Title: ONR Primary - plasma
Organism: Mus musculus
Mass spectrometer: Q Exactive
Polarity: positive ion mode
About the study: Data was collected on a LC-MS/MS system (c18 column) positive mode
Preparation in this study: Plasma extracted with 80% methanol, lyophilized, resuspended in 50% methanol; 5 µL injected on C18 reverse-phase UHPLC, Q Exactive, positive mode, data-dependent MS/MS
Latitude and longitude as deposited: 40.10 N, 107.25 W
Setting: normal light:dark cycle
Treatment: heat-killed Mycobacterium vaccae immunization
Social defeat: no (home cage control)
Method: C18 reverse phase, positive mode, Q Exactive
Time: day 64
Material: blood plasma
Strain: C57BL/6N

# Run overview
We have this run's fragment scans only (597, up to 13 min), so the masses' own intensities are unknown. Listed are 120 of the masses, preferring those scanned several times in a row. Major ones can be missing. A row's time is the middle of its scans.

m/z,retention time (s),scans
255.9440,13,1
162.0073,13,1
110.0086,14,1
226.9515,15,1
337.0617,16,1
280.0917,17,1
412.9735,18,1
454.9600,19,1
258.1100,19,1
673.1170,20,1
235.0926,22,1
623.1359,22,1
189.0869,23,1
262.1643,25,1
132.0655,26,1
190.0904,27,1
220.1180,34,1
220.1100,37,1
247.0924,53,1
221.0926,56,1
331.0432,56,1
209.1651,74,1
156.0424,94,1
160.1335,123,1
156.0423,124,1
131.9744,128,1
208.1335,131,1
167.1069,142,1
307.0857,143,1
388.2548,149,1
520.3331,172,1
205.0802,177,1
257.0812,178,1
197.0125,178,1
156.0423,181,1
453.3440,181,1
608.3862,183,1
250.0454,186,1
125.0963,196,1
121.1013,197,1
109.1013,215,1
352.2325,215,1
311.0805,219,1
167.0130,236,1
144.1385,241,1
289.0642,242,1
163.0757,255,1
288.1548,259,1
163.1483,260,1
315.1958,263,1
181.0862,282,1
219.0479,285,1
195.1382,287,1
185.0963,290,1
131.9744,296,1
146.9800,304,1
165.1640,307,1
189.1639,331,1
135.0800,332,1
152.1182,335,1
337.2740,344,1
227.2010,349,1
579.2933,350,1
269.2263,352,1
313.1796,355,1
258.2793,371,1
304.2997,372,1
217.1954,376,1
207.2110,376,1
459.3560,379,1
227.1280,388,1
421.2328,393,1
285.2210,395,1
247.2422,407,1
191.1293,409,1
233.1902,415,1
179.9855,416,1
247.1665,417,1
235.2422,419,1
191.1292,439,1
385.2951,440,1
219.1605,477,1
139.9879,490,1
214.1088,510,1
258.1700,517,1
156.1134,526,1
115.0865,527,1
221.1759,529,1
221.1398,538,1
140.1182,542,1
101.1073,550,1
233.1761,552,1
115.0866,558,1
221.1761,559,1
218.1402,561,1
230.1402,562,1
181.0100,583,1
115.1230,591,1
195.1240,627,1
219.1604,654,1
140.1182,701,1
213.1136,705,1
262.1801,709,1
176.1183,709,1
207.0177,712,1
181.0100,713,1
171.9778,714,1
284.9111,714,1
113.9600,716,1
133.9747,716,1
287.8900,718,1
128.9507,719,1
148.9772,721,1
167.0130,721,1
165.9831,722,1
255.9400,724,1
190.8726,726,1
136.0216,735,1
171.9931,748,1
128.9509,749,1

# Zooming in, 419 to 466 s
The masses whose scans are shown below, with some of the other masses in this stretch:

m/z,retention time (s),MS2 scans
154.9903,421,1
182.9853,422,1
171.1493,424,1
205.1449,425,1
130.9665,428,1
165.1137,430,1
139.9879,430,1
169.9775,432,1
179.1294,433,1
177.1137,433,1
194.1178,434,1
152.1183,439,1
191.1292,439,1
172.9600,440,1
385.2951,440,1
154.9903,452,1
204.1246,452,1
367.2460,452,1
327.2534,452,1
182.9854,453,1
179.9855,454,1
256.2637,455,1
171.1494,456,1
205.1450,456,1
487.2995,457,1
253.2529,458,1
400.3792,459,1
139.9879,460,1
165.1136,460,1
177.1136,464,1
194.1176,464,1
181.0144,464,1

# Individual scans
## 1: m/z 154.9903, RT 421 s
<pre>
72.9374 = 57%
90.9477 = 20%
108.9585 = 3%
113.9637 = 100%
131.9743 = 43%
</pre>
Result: Likely inorganic or metal-containing ion.

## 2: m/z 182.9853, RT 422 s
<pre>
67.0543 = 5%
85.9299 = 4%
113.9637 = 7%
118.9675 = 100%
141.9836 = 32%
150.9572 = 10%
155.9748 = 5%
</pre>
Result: Likely inorganic or metal-containing ion.

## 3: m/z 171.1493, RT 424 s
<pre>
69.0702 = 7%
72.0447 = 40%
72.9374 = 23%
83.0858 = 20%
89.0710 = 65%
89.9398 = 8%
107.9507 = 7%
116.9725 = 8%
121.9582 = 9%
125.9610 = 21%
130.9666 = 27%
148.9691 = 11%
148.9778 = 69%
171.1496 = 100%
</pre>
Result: Best ion formula, uncertain: C9H19N2O+.

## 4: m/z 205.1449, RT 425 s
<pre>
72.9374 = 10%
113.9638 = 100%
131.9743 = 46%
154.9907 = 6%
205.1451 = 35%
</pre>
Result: Likely inorganic or metal-containing ion.

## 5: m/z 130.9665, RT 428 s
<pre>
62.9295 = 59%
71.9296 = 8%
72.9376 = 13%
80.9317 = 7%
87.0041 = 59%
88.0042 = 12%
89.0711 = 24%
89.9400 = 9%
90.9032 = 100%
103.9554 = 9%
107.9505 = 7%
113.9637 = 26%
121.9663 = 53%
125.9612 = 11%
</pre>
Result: Likely inorganic or metal-containing ion.

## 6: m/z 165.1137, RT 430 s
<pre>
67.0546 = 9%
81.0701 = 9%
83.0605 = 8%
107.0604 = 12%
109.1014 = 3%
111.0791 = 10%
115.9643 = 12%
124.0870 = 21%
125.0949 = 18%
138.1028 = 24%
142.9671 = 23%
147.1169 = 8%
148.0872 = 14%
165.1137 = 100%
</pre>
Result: Composition C8H13N4+; not identified further.
Annotated peaks:
- 67.0546 C5H7+ loss of C3H6N4
- 81.0701 C6H9+ loss of C2H4N4
- 83.0605 C4H7N2+ loss of C4H6N2
- 107.0604 C6H7N2+ loss of C2H6N2
- 124.0870 C6H10N3+ loss of C2H3N
- 138.1028 C7H12N3+ loss of HCN
- 148.0872 C8H10N3+ loss of NH3
- 165.1137 C8H13N4+ (precursor)

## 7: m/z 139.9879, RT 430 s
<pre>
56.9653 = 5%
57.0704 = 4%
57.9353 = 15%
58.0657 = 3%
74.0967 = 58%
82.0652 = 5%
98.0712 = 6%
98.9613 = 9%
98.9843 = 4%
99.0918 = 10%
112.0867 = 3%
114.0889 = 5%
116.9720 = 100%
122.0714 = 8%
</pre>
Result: Likely inorganic or metal-containing ion. This scan alone may not settle the call.

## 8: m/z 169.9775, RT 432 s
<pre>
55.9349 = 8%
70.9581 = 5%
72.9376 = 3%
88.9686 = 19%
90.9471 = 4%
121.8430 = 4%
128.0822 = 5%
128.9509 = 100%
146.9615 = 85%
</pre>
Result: Likely inorganic or metal-containing ion.

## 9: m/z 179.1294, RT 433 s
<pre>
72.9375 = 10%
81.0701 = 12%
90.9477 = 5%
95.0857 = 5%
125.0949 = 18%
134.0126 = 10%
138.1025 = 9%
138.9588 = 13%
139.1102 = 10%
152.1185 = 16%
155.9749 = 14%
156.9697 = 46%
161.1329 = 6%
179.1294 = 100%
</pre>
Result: Best ion formula, uncertain: C9H15N4+. This spectrum alone may not be enough to confirm it.

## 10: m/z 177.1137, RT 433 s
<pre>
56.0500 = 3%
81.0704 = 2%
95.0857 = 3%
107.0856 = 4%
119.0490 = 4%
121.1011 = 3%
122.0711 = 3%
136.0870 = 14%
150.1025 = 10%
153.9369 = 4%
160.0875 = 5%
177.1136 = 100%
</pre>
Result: Composition C9H13N4+; not identified further.
Annotated peaks:
- 56.0500 C3H6N+ loss of C6H7N3
- 81.0704 C6H9+ loss of C3H4N4
- 95.0857 C7H11+ loss of C2H2N4
- 122.0711 C6H8N3+ loss of C3H5N
- 136.0870 C7H10N3+ loss of C2H3N
- 150.1025 C8H12N3+ loss of HCN
- 160.0875 C9H10N3+ loss of NH3
- 177.1136 C9H13N4+ (precursor)

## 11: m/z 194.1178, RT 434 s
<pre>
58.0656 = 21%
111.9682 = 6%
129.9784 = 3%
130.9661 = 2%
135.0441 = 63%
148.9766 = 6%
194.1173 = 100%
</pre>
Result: [M]+ of C11H16NO2; best candidate, uncertain: (4-carboxyphenyl)methyl-trimethylazanium, C[N+](C)(C)Cc1ccc(C(=O)O)cc1.
Candidates for C11H16NO2 [M]+, with the chance of each:
- (4-carboxyphenyl)methyl-trimethylazanium, C[N+](C)(C)Cc1ccc(C(=O)O)cc1, p=0.57
- (3-carboxyphenyl)methyl-trimethylazanium, C[N+](C)(C)Cc1cccc(C(=O)O)c1, p=0.06
- something else, p=0.37
Annotated peaks:
- 58.0656 C3H8N+ loss of C8H8O2
- 135.0441 C8H7O2+ loss of C3H9N
- 194.1173 C11H16NO2+ (precursor)

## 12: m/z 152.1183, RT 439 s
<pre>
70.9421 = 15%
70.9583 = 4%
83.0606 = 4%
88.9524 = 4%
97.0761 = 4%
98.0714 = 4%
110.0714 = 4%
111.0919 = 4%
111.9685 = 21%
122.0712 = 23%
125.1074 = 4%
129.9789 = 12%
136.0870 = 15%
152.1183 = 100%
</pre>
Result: Best ion formula, uncertain: C8H14N3+. This spectrum alone may not be enough to confirm it.
Annotated peaks:
- 83.0606 C4H7N2+ loss of C4H7N
- 97.0761 C5H9N2+ loss of C3H5N
- 98.0714 C4H8N3+ loss of C4H6
- 110.0714 C5H8N3+ loss of C3H6
- 111.0919 C6H11N2+ loss of C2H3N
- 122.0712 C6H8N3+ loss of C2H6
- 125.1074 C7H13N2+ loss of HCN
- 136.0870 C7H10N3+ loss of CH4
- 152.1183 C8H14N3+ (precursor)

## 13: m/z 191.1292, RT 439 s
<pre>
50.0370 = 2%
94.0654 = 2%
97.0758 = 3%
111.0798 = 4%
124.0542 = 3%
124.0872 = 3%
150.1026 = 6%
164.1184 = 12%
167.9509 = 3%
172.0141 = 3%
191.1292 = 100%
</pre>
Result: Best ion formula, uncertain: C10H15N4+.
Annotated peaks:
- 94.0654 C6H8N+ loss of C4H7N3
- 97.0758 C5H9N2+ loss of C5H6N2
- 124.0872 C6H10N3+ loss of C4H5N
- 150.1026 C8H12N3+ loss of C2H3N
- 164.1184 C9H14N3+ loss of HCN
- 191.1292 C10H15N4+ (precursor)

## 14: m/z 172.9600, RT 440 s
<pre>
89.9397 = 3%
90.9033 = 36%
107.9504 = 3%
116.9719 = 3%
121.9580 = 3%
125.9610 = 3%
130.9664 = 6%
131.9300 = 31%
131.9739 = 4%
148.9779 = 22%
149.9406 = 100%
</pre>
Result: Likely inorganic or metal-containing ion.

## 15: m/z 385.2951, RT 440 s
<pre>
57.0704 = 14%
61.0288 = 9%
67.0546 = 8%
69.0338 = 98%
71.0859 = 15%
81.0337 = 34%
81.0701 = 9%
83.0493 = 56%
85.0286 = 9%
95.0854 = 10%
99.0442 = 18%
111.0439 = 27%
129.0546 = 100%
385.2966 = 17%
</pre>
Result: [M+H-H2O]+ of C22H42O6; a weak lead is Span 40, CCCCCCCCCCCCCCCC(=O)OCC(O)C1OCC(O)C1O or something close to it. Likely class: Fatty Acyls.
Annotated peaks:
- 57.0704 C4H9+
- 61.0288 C2H5O2+
- 67.0546 C5H7+
- 69.0338 C4H5O+
- 71.0859 C5H11+
- 81.0337 C5H5O+
- 81.0701 C6H9+
- 83.0493 C5H7O+
- 85.0286 C4H5O2+
- 95.0854 C7H11+
- 99.0442 C5H7O2+
- 111.0439 C6H7O2+
- 129.0546 C6H9O3+
- 385.2966 C22H41O5+ (precursor)

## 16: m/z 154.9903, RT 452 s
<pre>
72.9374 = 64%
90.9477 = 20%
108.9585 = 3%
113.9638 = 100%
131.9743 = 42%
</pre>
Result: Likely inorganic or metal-containing ion.

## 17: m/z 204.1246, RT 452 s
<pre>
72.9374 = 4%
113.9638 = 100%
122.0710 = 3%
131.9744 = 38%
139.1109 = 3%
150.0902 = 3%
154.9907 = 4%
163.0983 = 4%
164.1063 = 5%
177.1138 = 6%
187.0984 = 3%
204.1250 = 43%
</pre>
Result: Best ion formula, uncertain: C10H14N5+. This spectrum alone may not be enough to confirm it. Much of the strong signal is not assigned to this ion.

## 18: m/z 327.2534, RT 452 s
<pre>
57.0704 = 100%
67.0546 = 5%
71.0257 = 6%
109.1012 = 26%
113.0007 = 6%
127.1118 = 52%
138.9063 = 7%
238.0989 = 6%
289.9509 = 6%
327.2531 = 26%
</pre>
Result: Best ion formula, uncertain: C19H35O4+.
Annotated peaks:
- 57.0704 C4H9+
- 67.0546 C5H7+
- 109.1012 C8H13+
- 127.1118 C8H15O+
- 327.2531 C19H35O4+ (precursor)

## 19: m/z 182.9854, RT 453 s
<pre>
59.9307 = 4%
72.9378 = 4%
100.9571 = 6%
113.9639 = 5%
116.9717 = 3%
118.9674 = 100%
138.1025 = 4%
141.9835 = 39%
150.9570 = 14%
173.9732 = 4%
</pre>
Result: Likely inorganic or metal-containing ion.

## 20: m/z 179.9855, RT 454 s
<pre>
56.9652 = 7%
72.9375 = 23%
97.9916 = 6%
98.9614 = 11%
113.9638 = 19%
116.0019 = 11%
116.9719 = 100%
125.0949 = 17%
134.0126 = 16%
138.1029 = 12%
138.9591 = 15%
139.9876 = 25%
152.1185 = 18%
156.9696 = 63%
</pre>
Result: Reads as iron adduct ion (FeC5H6N3O+).

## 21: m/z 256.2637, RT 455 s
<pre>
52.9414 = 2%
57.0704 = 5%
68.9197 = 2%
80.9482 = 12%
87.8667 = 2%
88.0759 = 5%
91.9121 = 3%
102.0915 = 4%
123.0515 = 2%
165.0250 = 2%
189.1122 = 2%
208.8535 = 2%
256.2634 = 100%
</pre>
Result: Likely formula C16H33NO ([M+H]+, ion C16H34NO+).

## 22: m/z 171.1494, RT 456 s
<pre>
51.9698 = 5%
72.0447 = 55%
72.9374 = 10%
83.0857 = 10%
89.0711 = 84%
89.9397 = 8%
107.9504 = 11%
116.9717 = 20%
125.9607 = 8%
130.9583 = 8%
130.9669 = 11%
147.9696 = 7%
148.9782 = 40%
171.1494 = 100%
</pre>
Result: [M+H]+ of C9H18N2O; best candidate, uncertain: 3-Cyclohexyl-1,1-dimethylurea, CN(C)C(=O)NC1CCCCC1.
Candidates for C9H18N2O [M+H]+, with the chance of each:
- 3-Cyclohexyl-1,1-dimethylurea, CN(C)C(=O)NC1CCCCC1, p=0.57
- something else, p=0.43
Annotated peaks:
- 72.0447 C3H6NO+ loss of C6H13N
- 83.0857 C6H11+ loss of C3H8N2O
- 89.0711 C3H9N2O+ loss of C6H10
- 171.1494 C9H19N2O+ (precursor)

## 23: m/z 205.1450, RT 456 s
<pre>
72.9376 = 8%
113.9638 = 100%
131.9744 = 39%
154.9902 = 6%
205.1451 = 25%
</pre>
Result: Likely inorganic or metal-containing ion.

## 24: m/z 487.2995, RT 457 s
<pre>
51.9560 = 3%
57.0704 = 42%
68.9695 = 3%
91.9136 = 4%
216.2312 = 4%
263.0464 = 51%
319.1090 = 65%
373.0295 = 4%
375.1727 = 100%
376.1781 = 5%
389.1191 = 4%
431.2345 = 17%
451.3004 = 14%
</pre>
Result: [M+H]+ of C29H43O4P; best candidate, uncertain: CC(C)(C)c1cc2c(c(C(C)(C)C)c1)OP(=O)(O)Oc1c(cc(C(C)(C)C)cc1C(C)(C)C)C2. Likely class: Organic phosphoric acids and derivatives.
Candidates for C29H43O4P [M+H]+, with the chance of each:
- CC(C)(C)c1cc2c(c(C(C)(C)C)c1)OP(=O)(O)Oc1c(cc(C(C)(C)C)cc1C(C)(C)C)C2, p=0.52
- CC(C)(C)c1ccc2c(C(C)(C)C)c1Cc1c(C(C)(C)C)ccc(c1C(C)(C)C)OP(=O)(O)O2, p=0.04
- COP1(=O)Oc2c(cc(C(C)(C)C)cc2C(C)(C)C)-c2cc(C(C)(C)C)cc(C(C)(C)C)c2O1, p=0.04
- CC(C)(C)c1cc2c(c(C(C)(C)C)c1)Cc1c(cc(C(C)(C)C)cc1C(C)(C)C)OP(=O)(O)O2, p=0.04
- something else, p=0.36
Annotated peaks:
- 57.0704 C4H9+
- 263.0464 C13H12O4P+
- 319.1090 C17H20O4P+ loss of C12H24
- 375.1727 C21H28O4P+ loss of C8H16
- 431.2345 C25H36O4P+ loss of C4H8

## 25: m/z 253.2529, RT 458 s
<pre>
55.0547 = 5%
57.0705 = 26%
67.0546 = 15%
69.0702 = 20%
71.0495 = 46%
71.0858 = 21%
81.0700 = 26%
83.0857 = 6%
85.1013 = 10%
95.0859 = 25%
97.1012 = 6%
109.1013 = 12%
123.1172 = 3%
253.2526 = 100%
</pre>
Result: Composition C17H33O+; not identified further.
Annotated peaks:
- 55.0547 C4H7+ loss of C13H26O
- 57.0705 C4H9+ loss of C13H24O
- 67.0546 C5H7+ loss of C12H26O
- 69.0702 C5H9+ loss of C12H24O
- 71.0495 C4H7O+ loss of C13H26
- 71.0858 C5H11+ loss of C12H22O
- 81.0700 C6H9+ loss of C11H24O
- 83.0857 C6H11+ loss of C11H22O
- 85.1013 C6H13+ loss of C11H20O
- 95.0859 C7H11+ loss of C10H22O
- 97.1012 C7H13+ loss of C10H20O
- 109.1013 C8H13+ loss of C9H20O
- 123.1172 C9H15+ loss of C8H18O
- 253.2526 C17H33O+ (precursor)

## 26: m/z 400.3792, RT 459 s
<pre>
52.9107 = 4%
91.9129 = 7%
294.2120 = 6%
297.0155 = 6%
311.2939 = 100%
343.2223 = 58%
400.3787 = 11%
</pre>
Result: Composition C24H50NO3+; not identified further.
Annotated peaks:
- 311.2939 C20H39O2+ loss of C4H11NO
- 400.3787 C24H50NO3+ (precursor)

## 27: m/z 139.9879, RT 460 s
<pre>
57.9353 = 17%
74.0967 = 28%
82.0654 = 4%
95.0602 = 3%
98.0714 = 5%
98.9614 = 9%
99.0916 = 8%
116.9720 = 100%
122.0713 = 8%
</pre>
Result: Reads as nickel adduct ion (NiC4H6N2+).

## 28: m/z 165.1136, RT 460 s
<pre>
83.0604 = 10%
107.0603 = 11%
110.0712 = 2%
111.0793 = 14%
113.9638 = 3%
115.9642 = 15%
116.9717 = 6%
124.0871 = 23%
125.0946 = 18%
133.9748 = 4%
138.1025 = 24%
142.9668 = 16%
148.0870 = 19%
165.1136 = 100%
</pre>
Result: Composition C8H13N4+; not identified further.
Annotated peaks:
- 83.0604 C4H7N2+ loss of C4H6N2
- 107.0603 C6H7N2+ loss of C2H6N2
- 110.0712 C5H8N3+ loss of C3H5N
- 124.0871 C6H10N3+ loss of C2H3N
- 138.1025 C7H12N3+ loss of HCN
- 148.0870 C8H10N3+ loss of NH3
- 165.1136 C8H13N4+ (precursor)

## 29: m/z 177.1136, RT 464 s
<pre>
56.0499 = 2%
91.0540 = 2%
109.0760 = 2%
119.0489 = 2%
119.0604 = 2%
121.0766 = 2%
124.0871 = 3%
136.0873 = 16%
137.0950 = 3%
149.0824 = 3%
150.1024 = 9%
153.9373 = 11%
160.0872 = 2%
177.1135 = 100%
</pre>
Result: Best ion formula, uncertain: C9H13N4+.
Annotated peaks:
- 56.0499 C3H6N+ loss of C6H7N3
- 91.0540 C7H7+ loss of C2H6N4
- 109.0760 C6H9N2+ loss of C3H4N2
- 119.0604 C7H7N2+ loss of C2H6N2
- 121.0766 C7H9N2+ loss of C2H4N2
- 124.0871 C6H10N3+ loss of C3H3N
- 136.0873 C7H10N3+ loss of C2H3N
- 137.0950 C7H11N3+•
- 149.0824 C7H9N4+ loss of C2H4
- 150.1024 C8H12N3+ loss of HCN
- 160.0872 C9H10N3+ loss of NH3
- 177.1135 C9H13N4+ (precursor)

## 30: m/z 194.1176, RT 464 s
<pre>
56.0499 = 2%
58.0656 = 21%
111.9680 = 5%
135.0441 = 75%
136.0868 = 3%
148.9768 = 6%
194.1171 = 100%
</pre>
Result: [M]+ of C11H16NO2; best candidate, uncertain: (4-carboxyphenyl)methyl-trimethylazanium, C[N+](C)(C)Cc1ccc(C(=O)O)cc1.
Candidates for C11H16NO2 [M]+, with the chance of each:
- (4-carboxyphenyl)methyl-trimethylazanium, C[N+](C)(C)Cc1ccc(C(=O)O)cc1, p=0.56
- (3-carboxyphenyl)methyl-trimethylazanium, C[N+](C)(C)Cc1cccc(C(=O)O)c1, p=0.06
- something else, p=0.38
Annotated peaks:
- 58.0656 C3H8N+ loss of C8H8O2
- 135.0441 C8H7O2+ loss of C3H9N
- 194.1171 C11H16NO2+ (precursor)

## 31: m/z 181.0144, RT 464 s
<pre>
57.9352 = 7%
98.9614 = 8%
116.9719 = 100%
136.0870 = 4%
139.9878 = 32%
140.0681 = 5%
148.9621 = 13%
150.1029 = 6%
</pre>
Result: Likely inorganic or metal-containing ion.

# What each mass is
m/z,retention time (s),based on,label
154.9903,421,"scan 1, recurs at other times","probably an inorganic or metal-containing ion (perhaps background, or a peak's tail)"
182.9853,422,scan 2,probably an inorganic or metal-containing ion
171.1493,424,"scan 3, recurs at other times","tentatively C9H19N2O+ (perhaps background, or a peak's tail)"
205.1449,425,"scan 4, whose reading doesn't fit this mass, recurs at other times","not assigned (perhaps background, or a peak's tail)"
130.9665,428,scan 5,probably an inorganic or metal-containing ion
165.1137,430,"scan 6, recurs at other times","C8H13N4+ (perhaps background, or a peak's tail)"
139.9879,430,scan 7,probably an inorganic or metal-containing ion
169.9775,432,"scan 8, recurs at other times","probably an inorganic or metal-containing ion (perhaps background, or a peak's tail)"
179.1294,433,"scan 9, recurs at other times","tentatively C9H15N4+ (perhaps background, or a peak's tail)"
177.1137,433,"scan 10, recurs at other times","C9H13N4+ (perhaps background, or a peak's tail)"
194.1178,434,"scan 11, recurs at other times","tentatively (4-carboxyphenyl)methyl-trimethylazanium, C11H16NO2 [M]+, usually a lab contaminant (perhaps background, or a peak's tail)"
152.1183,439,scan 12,tentatively C8H14N3+
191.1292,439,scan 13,tentatively C10H15N4+
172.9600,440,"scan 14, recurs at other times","probably an inorganic or metal-containing ion (perhaps background, or a peak's tail)"
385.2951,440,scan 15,"tentatively Span 40 or an isomer, C22H42O6 [M+H-H2O]+, usually a lab contaminant"
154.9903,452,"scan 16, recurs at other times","probably an inorganic or metal-containing ion (perhaps background, or a peak's tail)"
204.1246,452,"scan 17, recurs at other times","tentatively C10H14N5+ (the spectrum may be mixed) (perhaps background, or a peak's tail)"
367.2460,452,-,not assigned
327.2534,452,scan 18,tentatively C19H35O4+
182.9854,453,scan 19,probably an inorganic or metal-containing ion
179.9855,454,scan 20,probably an iron adduct ion
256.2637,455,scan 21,probably C16H33NO [M+H]+
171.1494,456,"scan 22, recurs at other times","tentatively 3-Cyclohexyl-1,1-dimethylurea, C9H18N2O [M+H]+ (perhaps background, or a peak's tail)"
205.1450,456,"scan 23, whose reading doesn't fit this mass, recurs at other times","not assigned (perhaps background, or a peak's tail)"
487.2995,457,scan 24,"tentatively CC(C)(C)c1cc2c(c(C(C)(C)C)c1)OP(=O)(O)Oc1c(cc(C(C)(C)C)cc1C(C)(C)C)C2, C29H43O4P [M+H]+, usually a lab contaminant"
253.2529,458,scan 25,C17H33O+
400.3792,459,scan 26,C24H50NO3+
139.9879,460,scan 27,probably a nickel adduct ion
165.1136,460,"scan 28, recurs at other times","C8H13N4+ (perhaps background, or a peak's tail)"
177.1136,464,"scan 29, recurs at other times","tentatively C9H13N4+ (perhaps background, or a peak's tail)"
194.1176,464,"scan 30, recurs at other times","tentatively (4-carboxyphenyl)methyl-trimethylazanium, C11H16NO2 [M]+, usually a lab contaminant (perhaps background, or a peak's tail)"
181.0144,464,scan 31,probably an inorganic or metal-containing ion